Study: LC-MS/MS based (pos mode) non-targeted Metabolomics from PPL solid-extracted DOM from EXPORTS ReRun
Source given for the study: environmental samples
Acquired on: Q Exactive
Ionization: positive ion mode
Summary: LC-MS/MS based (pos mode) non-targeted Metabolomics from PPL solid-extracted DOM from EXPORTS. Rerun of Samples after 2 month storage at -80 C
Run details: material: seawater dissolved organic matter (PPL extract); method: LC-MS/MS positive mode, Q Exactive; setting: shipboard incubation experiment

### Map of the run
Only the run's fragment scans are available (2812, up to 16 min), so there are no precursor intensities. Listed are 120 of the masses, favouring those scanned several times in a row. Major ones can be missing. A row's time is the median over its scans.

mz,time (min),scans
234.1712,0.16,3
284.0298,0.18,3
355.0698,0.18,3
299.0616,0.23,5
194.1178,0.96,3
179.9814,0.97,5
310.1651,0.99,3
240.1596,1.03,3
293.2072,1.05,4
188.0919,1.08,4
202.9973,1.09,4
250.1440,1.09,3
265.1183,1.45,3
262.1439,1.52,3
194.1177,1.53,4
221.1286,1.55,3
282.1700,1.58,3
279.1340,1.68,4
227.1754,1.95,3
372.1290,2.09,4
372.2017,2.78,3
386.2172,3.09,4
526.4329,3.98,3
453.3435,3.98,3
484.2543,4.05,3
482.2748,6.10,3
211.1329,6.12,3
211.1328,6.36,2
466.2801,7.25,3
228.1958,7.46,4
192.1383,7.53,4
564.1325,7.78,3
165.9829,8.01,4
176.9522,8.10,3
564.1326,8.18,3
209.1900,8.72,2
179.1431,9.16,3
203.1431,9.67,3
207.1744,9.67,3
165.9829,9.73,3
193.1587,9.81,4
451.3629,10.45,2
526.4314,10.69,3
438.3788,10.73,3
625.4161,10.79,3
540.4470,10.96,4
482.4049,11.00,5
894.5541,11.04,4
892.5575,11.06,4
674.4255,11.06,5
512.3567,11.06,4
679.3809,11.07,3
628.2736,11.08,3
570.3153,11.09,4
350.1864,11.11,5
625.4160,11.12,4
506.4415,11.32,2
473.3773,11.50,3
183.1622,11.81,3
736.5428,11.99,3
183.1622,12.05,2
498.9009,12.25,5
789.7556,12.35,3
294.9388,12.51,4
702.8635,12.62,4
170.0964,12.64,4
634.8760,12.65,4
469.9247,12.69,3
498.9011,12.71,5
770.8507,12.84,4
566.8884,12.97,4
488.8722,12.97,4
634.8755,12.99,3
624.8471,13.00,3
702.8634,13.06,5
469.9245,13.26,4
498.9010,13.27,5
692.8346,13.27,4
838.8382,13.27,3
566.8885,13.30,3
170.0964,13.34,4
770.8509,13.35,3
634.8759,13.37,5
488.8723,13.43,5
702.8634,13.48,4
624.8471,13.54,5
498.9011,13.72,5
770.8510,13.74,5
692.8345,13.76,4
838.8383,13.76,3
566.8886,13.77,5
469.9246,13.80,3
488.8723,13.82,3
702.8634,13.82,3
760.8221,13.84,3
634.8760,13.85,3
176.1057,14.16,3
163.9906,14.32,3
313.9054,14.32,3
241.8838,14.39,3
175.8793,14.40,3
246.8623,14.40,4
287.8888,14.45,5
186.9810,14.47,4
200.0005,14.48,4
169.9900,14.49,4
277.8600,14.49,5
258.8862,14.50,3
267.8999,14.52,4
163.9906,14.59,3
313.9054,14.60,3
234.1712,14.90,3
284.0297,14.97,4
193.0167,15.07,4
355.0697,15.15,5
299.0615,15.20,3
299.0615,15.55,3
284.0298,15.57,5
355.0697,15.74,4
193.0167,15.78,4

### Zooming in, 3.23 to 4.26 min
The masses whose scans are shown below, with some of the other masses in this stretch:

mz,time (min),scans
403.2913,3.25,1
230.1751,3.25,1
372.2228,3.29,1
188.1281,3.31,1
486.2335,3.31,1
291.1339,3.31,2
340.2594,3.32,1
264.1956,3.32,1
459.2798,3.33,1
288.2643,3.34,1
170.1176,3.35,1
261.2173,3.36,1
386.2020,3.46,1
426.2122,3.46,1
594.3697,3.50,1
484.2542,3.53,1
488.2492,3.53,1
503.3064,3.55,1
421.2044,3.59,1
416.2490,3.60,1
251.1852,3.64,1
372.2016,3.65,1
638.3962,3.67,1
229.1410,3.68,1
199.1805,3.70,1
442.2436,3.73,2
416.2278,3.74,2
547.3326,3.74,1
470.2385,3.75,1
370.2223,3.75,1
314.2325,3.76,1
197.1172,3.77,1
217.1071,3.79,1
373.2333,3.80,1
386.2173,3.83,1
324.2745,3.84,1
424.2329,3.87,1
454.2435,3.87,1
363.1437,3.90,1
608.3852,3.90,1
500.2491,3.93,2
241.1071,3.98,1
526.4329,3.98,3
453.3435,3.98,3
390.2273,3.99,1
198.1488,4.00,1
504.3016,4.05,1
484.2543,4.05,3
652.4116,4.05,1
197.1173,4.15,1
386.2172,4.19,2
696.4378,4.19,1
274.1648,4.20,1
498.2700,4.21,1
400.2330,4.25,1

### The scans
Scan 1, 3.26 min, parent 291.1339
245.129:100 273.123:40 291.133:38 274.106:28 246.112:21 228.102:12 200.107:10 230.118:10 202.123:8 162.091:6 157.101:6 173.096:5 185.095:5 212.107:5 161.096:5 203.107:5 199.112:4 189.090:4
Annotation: Ion formula C15H19N2O4+; adduct and structure open.
Fragment ions: 157.101: C12H13+; 161.096: C11H13O+; 162.091: C10H12NO+; 173.096: C12H13O+; 189.090: C12H13O2+; 199.112: C14H15O+ loss of CH4N2O3; 200.107: C13H14NO+ loss of C2H5NO3; 202.123: C13H16NO+ loss of C2H3NO3; 203.107: C13H15O2+ loss of C2H4N2O2; 212.107: C14H14NO+ loss of CH5NO3; 228.102: C14H14NO2+ loss of CH5NO2; 230.118: C14H16NO2+ loss of CH3NO2; 245.129: C14H17N2O2+ loss of CH2O2; 246.112: C14H16NO3+ loss of CH3NO; 273.123: C15H17N2O3+ loss of H2O; 291.133: C15H19N2O4+ precursor

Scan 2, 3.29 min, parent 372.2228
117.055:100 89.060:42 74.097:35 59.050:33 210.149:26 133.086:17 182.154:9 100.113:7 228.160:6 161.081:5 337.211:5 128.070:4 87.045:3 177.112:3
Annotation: Ion formula C15H34NO9+; adduct and structure open. Class: Carboxylic acids and derivatives.
Fragment ions: 59.050: C3H7O+; 89.060: C4H9O2+; 117.055: C5H9O3+; 133.086: C6H13O3+; 161.081: C7H13O4+; 182.154: C11H20NO+; 210.149: C12H20NO2+; 228.160: C12H22NO3+

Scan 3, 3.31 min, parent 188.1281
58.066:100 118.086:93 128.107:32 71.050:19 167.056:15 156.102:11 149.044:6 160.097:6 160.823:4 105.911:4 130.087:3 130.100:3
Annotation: Ion C9H18NO3+, likely [M+H]+ of C9H17NO3; structure open. Class: Carboxylic acids and derivatives.
Fragment ions: 58.066: C3H8N+; 71.050: C4H7O+; 118.086: C5H12NO2+ loss of C4H6O; 128.107: C7H14NO+ loss of C2H4O2; 156.102: C8H14NO2+ loss of CH4O; 160.097: C7H14NO3+ loss of C2H4

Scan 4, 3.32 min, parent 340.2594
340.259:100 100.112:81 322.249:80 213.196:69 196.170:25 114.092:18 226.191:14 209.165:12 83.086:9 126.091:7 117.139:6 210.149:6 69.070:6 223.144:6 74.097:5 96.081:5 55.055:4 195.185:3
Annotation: Ion formula C18H34N3O3+; adduct and structure open.
Fragment ions: 55.055: C4H7+; 69.070: C5H9+; 74.097: C4H12N+; 83.086: C6H11+; 96.081: C6H10N+; 100.112: C6H14N+; 114.092: C6H12NO+; 117.139: C6H17N2+; 126.091: C7H12NO+; 196.170: C12H22NO+; 209.165: C12H21N2O+; 210.149: C12H20NO2+; 213.196: C12H25N2O+; 223.144: C12H19N2O2+; 226.191: C12H24N3O+; 322.249: C18H32N3O2+ loss of H2O; 340.259: C18H34N3O3+ precursor

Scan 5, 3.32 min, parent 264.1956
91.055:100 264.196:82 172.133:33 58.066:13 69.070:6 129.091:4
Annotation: Ion C16H26NO2+, likely [M]+ of C16H26NO2; structure open.
Fragment ions: 58.066: C3H8N+; 69.070: C5H9+; 91.055: C7H7+; 172.133: C9H18NO2+ loss of C7H8; 264.196: C16H26NO2+ precursor
Possible structures (probability): COC(=O)CCCCC[N+](C)(C)Cc1ccccc1 as [M]+ (in silico): 0.21; methyl 6-[benzyl(ethyl)amino]hexanoate, CCN(CCCCCC(=O)OC)Cc1ccccc1 as [M+H]+: 0.09; not listed: 0.70

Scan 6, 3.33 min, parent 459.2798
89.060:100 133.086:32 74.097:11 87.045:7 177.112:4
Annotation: [M+H]+ of C20H42O11: decaethylene glycol, OCCOCCOCCOCCOCCOCCOCCOCCOCCOCCO. Class: Organooxygen compounds.
Fragment ions: 87.045: C4H7O2+; 89.060: C4H9O2+ (*CCOCCO); 133.086: C6H13O3+ (*CCOCCOCCO)
Possible structures for C20H42O11 [M+H]+ (probability): decaethylene glycol, OCCOCCOCCOCCOCCOCCOCCOCCOCCOCCO: 0.91; not listed: 0.09

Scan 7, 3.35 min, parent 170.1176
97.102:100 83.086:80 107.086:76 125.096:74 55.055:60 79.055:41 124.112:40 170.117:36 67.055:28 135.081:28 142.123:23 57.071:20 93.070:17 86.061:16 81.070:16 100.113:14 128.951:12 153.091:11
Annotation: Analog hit: Azelaic acid | O=C(O)CCCCCCCC(=O)O | [M+H-H2O]+ | delta -0.9840 | +HN -O. (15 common, 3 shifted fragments) That gives C9H16NO2+. The link is tentative.
Fragment ions: 55.055: C4H7+; 67.055: C5H7+; 79.055: C6H7+ loss of C3H9NO2; 81.070: C6H9+ loss of C3H7NO2; 83.086: C6H11+ loss of C3H5NO2; 86.061: C4H8NO+ loss of C5H8O; 93.070: C7H9+ loss of C2H7NO2; 97.102: C7H13+ loss of C2H3NO2; 100.113: C6H14N+ loss of C3H2O2; 107.086: C8H11+ loss of CH5NO2; 124.112: C8H14N+ loss of CH2O2; 125.096: C8H13O+ loss of CH3NO; 135.081: C9H11O+ loss of H2O + NH3; 170.117: C9H16NO2+ precursor

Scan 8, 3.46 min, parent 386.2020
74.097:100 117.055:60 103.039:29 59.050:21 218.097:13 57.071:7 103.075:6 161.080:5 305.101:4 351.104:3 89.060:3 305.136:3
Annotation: Ion formula C15H32NO10+; adduct and structure open. Class: Carboxylic acids and derivatives.
Fragment ions: 57.071: C4H9+; 59.050: C3H7O+; 103.039: C4H7O3+; 103.075: C5H11O2+; 117.055: C5H9O3+; 161.080: C7H13O4+

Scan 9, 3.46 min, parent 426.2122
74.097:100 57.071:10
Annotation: Fragments with one fitting formula: 74.097 C4H12N+. Tentative formulas, best first: C21H32NO8+, score 0.55. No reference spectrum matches.

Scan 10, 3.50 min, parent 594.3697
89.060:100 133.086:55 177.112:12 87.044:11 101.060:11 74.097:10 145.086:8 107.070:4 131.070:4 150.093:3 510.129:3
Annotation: Ion C25H56NO14+, likely [M+NH4]+ of C25H52O14; structure open. Class: Glycerolipids.
Fragment ions: 87.044: C4H7O2+; 89.060: C4H9O2+; 101.060: C5H9O2+; 133.086: C6H13O3+; 145.086: C7H13O3+; 177.112: C8H17O4+
Possible structures for C25H52O14 [M+NH4]+ (probability): OCCOCCOCCOCCOCCOCCOCC(O)COCCOCCOCCOCCOCCO (in silico): 0.07; OCCOCCOCCOCCOCCOCCOCCOCCOCCOCCOCCOCC(O)CO (in silico): 0.05; COC(O)COCCOCCOCCOCCOCCOCCOCCOCCOCCOCCOCCO: 0.04; OCCOCCOCCOCCOCCOCCOCCOCC(O)COCCOCCOCCOCCO (in silico): 0.03; not listed: 0.81

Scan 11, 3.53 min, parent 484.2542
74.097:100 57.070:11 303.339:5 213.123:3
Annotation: Fragments with one fitting formula: 74.097 C4H12N+. Tentative formulas, best first: C24H38NO9+, score 0.28. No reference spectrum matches.

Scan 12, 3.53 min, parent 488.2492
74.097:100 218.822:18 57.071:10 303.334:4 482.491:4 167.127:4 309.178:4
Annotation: Fragments with one fitting formula: 74.097 C4H12N+. Tentative formulas, best first: C23H38NO10+, score 0.25. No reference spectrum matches.

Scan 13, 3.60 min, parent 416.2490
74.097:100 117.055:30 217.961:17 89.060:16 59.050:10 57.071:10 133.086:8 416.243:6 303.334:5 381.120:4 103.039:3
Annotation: Ion formula C17H38NO10+; adduct and structure open. Class: Carboxylic acids and derivatives.
Fragment ions: 57.071: C4H9+; 59.050: C3H7O+; 89.060: C4H9O2+; 117.055: C5H9O3+; 133.086: C6H13O3+

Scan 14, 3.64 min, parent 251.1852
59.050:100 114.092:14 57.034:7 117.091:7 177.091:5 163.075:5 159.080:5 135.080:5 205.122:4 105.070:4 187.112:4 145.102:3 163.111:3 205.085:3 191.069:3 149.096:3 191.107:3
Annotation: Tentatively Tetrapropylene glycol, CC(O)COC(C)COC(C)COC(C)CO (C12H26O5, [M+H]+). Class: Organooxygen compounds.
Fragment ions: 57.034: C3H5O+; 59.050: C3H7O+; 105.070: C8H9+; 117.091: C6H13O2+; 135.080: C9H11O+
Possible structures for C12H26O5 [M+H]+ (probability): Tetrapropylene glycol, CC(O)COC(C)COC(C)COC(C)CO: 0.68; CC(O)COC(C)COCC(C)OCC(C)O: 0.04; not listed: 0.28

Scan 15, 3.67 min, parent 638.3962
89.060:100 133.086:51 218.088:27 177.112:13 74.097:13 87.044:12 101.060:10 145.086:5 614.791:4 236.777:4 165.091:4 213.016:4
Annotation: Ion C27H60NO15+, likely [M+NH4]+ of C27H56O15; structure open. Class: Glycerolipids.
Fragment ions: 87.044: C4H7O2+; 89.060: C4H9O2+; 101.060: C5H9O2+; 133.086: C6H13O3+; 145.086: C7H13O3+; 165.091: C10H13O2+; 177.112: C8H17O4+
Possible structures for C27H56O15 [M+NH4]+ (probability): OCCOCCOCCOCCOCCOCCOCCOCCOCCOCCOCCOCOCCOCCO: 0.11; OCCOCCOCCOCCOCCOCCOCC(O)COCCOCCOCCOCCOCCOCCO (in silico): 0.10; not listed: 0.79

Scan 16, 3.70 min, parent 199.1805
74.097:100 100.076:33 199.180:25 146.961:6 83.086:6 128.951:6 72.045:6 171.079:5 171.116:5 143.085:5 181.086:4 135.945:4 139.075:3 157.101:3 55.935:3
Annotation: Ion C11H23N2O+, likely [M+H]+ of C11H22N2O; structure open. Class: Organic carbonic acids and derivatives.
Fragment ions: 72.045: C3H6NO+; 74.097: C4H12N+; 83.086: C6H11+; 100.076: C5H10NO+ loss of C6H13N; 199.180: C11H23N2O+ precursor
Possible structures for C11H22N2O [M+H]+ (probability): 3-cyclohexyl-1,1-diethylurea, CCN(CC)C(=O)NC1CCCCC1: 0.42; 3-(cyclopentylmethyl)-1,1-diethylurea, CCN(CC)C(=O)NCC1CCCC1: 0.06; not listed: 0.52

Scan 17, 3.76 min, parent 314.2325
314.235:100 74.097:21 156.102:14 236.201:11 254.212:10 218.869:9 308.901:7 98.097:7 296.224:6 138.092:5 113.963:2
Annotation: Ion formula C17H32NO4+; adduct and structure open.
Fragment ions: 74.097: C4H12N+; 98.097: C6H12N+; 138.092: C8H12NO+; 156.102: C8H14NO2+; 236.201: C15H26NO+ loss of C2H6O3; 254.212: C15H28NO2+ loss of C2H4O2; 314.235: C17H32NO4+ precursor

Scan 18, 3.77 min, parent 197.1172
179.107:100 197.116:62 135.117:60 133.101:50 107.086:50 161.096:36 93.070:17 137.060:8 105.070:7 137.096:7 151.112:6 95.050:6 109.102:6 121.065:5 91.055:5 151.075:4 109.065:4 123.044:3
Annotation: [M+H]+, C11H16O3, O1C(=O)C=C2C(C)(C)CC(O)CC12C, Loliolide [level 2]. Class: Benzofurans.
Fragment ions: 91.055: C7H7+; 93.070: C7H9+; 95.050: C6H7O+; 105.070: C8H9+ loss of C3H8O3; 107.086: C8H11+ loss of C3H6O3; 109.065: C7H9O+ loss of C4H8O2; 109.102: C8H13+ loss of C3H4O3; 121.065: C8H9O+ loss of C3H8O2; 123.044: C7H7O2+ loss of C4H10O; 133.101: C10H13+ loss of CH2O2 + H2O; 135.117: C10H15+ loss of CH2O3; 137.060: C8H9O2+ loss of C3H8O; 137.096: C9H13O+ loss of C2H4O2; 151.075: C9H11O2+ loss of C2H6O; 151.112: C10H15O+ loss of CH2O2; 161.096: C11H13O+ loss of 2 H2O; 179.107: C11H15O2+ loss of H2O; 197.116: C11H17O3+ precursor

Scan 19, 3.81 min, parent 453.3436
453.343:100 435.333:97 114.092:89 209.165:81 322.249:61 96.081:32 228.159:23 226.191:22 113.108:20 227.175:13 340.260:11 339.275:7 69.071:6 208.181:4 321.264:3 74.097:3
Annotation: Ion formula C24H45N4O4+; adduct and structure open. Class: Lactams.
Fragment ions: 69.071: C5H9+; 96.081: C6H10N+; 113.108: C6H13N2+; 114.092: C6H12NO+; 208.181: C12H22N3+; 209.165: C12H21N2O+; 226.191: C12H24N3O+; 227.175: C12H23N2O2+; 228.159: C12H22NO3+; 322.249: C18H32N3O2+; 339.275: C18H35N4O2+; 340.260: C18H34N3O3+; 435.333: C24H43N4O3+ loss of H2O; 453.343: C24H45N4O4+ precursor

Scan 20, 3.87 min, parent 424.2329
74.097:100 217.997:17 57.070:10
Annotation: Tentative composition C22H34NO7+.
Fragment ions: 57.070: C4H9+; 74.097: C4H12N+

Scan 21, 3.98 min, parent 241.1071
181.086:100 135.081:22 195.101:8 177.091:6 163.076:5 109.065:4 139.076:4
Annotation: Ion formula C12H17O5+; adduct and structure open.
Fragment ions: 135.081: C9H11O+; 163.076: C10H11O2+ loss of C2H6O3; 177.091: C11H13O2+ loss of CH2O2 + H2O; 181.086: C10H13O3+ loss of C2H4O2; 195.101: C11H15O3+ loss of CH2O2

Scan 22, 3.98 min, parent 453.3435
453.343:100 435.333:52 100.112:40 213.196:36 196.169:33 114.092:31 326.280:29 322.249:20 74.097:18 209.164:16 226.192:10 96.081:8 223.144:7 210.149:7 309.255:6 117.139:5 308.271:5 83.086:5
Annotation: Ion formula C24H45N4O4+; adduct and structure open. Class: Lactams.
Fragment ions: 74.097: C4H12N+; 83.086: C6H11+; 96.081: C6H10N+; 100.112: C6H14N+; 114.092: C6H12NO+; 117.139: C6H17N2+; 196.169: C12H22NO+; 210.149: C12H20NO2+; 213.196: C12H25N2O+; 223.144: C12H19N2O2+; 226.192: C12H24N3O+; 308.271: C18H34N3O+; 309.255: C18H33N2O2+; 322.249: C18H32N3O2+; 326.280: C18H36N3O2+; 435.333: C24H43N4O3+ loss of H2O; 453.343: C24H45N4O4+ precursor

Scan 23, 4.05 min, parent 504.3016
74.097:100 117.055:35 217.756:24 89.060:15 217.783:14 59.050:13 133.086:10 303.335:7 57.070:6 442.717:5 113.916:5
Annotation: Ion formula C21H46NO12+; adduct and structure open.
Fragment ions: 57.070: C4H9+; 59.050: C3H7O+; 89.060: C4H9O2+; 117.055: C5H9O3+; 133.086: C6H13O3+

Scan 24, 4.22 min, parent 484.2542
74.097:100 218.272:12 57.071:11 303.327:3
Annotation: Fragments with one fitting formula: 74.097 C4H12N+. Tentative formulas, best first: C24H38NO9+, score 0.32. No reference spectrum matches.

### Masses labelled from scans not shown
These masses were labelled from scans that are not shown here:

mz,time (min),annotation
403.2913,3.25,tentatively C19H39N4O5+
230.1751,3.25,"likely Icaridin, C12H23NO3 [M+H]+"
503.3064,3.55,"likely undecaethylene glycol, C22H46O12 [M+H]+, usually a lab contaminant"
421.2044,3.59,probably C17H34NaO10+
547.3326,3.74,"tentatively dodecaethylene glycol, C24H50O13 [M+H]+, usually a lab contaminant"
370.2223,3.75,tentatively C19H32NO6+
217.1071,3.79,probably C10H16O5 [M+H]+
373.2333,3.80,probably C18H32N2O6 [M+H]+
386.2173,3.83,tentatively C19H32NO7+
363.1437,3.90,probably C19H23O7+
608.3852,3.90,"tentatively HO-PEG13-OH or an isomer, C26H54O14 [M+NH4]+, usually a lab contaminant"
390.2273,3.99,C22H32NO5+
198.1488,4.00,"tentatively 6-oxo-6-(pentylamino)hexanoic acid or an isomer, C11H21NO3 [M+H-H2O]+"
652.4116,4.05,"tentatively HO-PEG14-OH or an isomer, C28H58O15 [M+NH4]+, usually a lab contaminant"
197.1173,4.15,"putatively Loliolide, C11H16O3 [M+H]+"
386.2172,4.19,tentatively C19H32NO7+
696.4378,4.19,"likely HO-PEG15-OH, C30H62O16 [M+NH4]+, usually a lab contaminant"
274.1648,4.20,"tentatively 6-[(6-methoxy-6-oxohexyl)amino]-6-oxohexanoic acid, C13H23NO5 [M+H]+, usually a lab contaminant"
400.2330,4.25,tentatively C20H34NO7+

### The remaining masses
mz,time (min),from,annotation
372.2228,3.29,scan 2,C15H34NO9+
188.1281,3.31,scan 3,probably C9H17NO3 [M+H]+
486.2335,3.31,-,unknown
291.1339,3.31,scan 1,C15H19N2O4+
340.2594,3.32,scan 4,C18H34N3O3+
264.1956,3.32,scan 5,probably C16H26NO2 [M]+
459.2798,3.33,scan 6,"decaethylene glycol, C20H42O11 [M+H]+, usually a lab contaminant"
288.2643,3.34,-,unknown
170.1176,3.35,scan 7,C9H16NO2+
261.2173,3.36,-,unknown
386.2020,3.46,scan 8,C15H32NO10+
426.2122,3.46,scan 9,unknown
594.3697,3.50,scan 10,"probably C25H52O14 [M+NH4]+, in a PEG-type series, so probably a contaminant"
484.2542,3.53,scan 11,unknown
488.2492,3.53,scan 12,unknown
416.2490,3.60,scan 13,C17H38NO10+
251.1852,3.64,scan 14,"tentatively Tetrapropylene glycol, C12H26O5 [M+H]+, usually a lab contaminant"
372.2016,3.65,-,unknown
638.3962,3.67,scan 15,"probably C27H56O15 [M+NH4]+, in a PEG-type series, so probably a contaminant"
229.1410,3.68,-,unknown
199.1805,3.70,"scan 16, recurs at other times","probably C11H22N2O [M+H]+ (perhaps background, or a peak's tail)"
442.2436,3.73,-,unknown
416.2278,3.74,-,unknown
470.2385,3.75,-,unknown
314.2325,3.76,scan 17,C17H32NO4+
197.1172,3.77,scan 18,"putatively Loliolide, C11H16O3 [M+H]+"
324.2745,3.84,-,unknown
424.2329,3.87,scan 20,tentatively C22H34NO7+
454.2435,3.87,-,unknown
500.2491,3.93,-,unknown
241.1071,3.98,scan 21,C12H17O5+
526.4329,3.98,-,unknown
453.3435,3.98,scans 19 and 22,C24H45N4O4+
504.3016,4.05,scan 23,C21H46NO12+
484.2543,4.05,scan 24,unknown
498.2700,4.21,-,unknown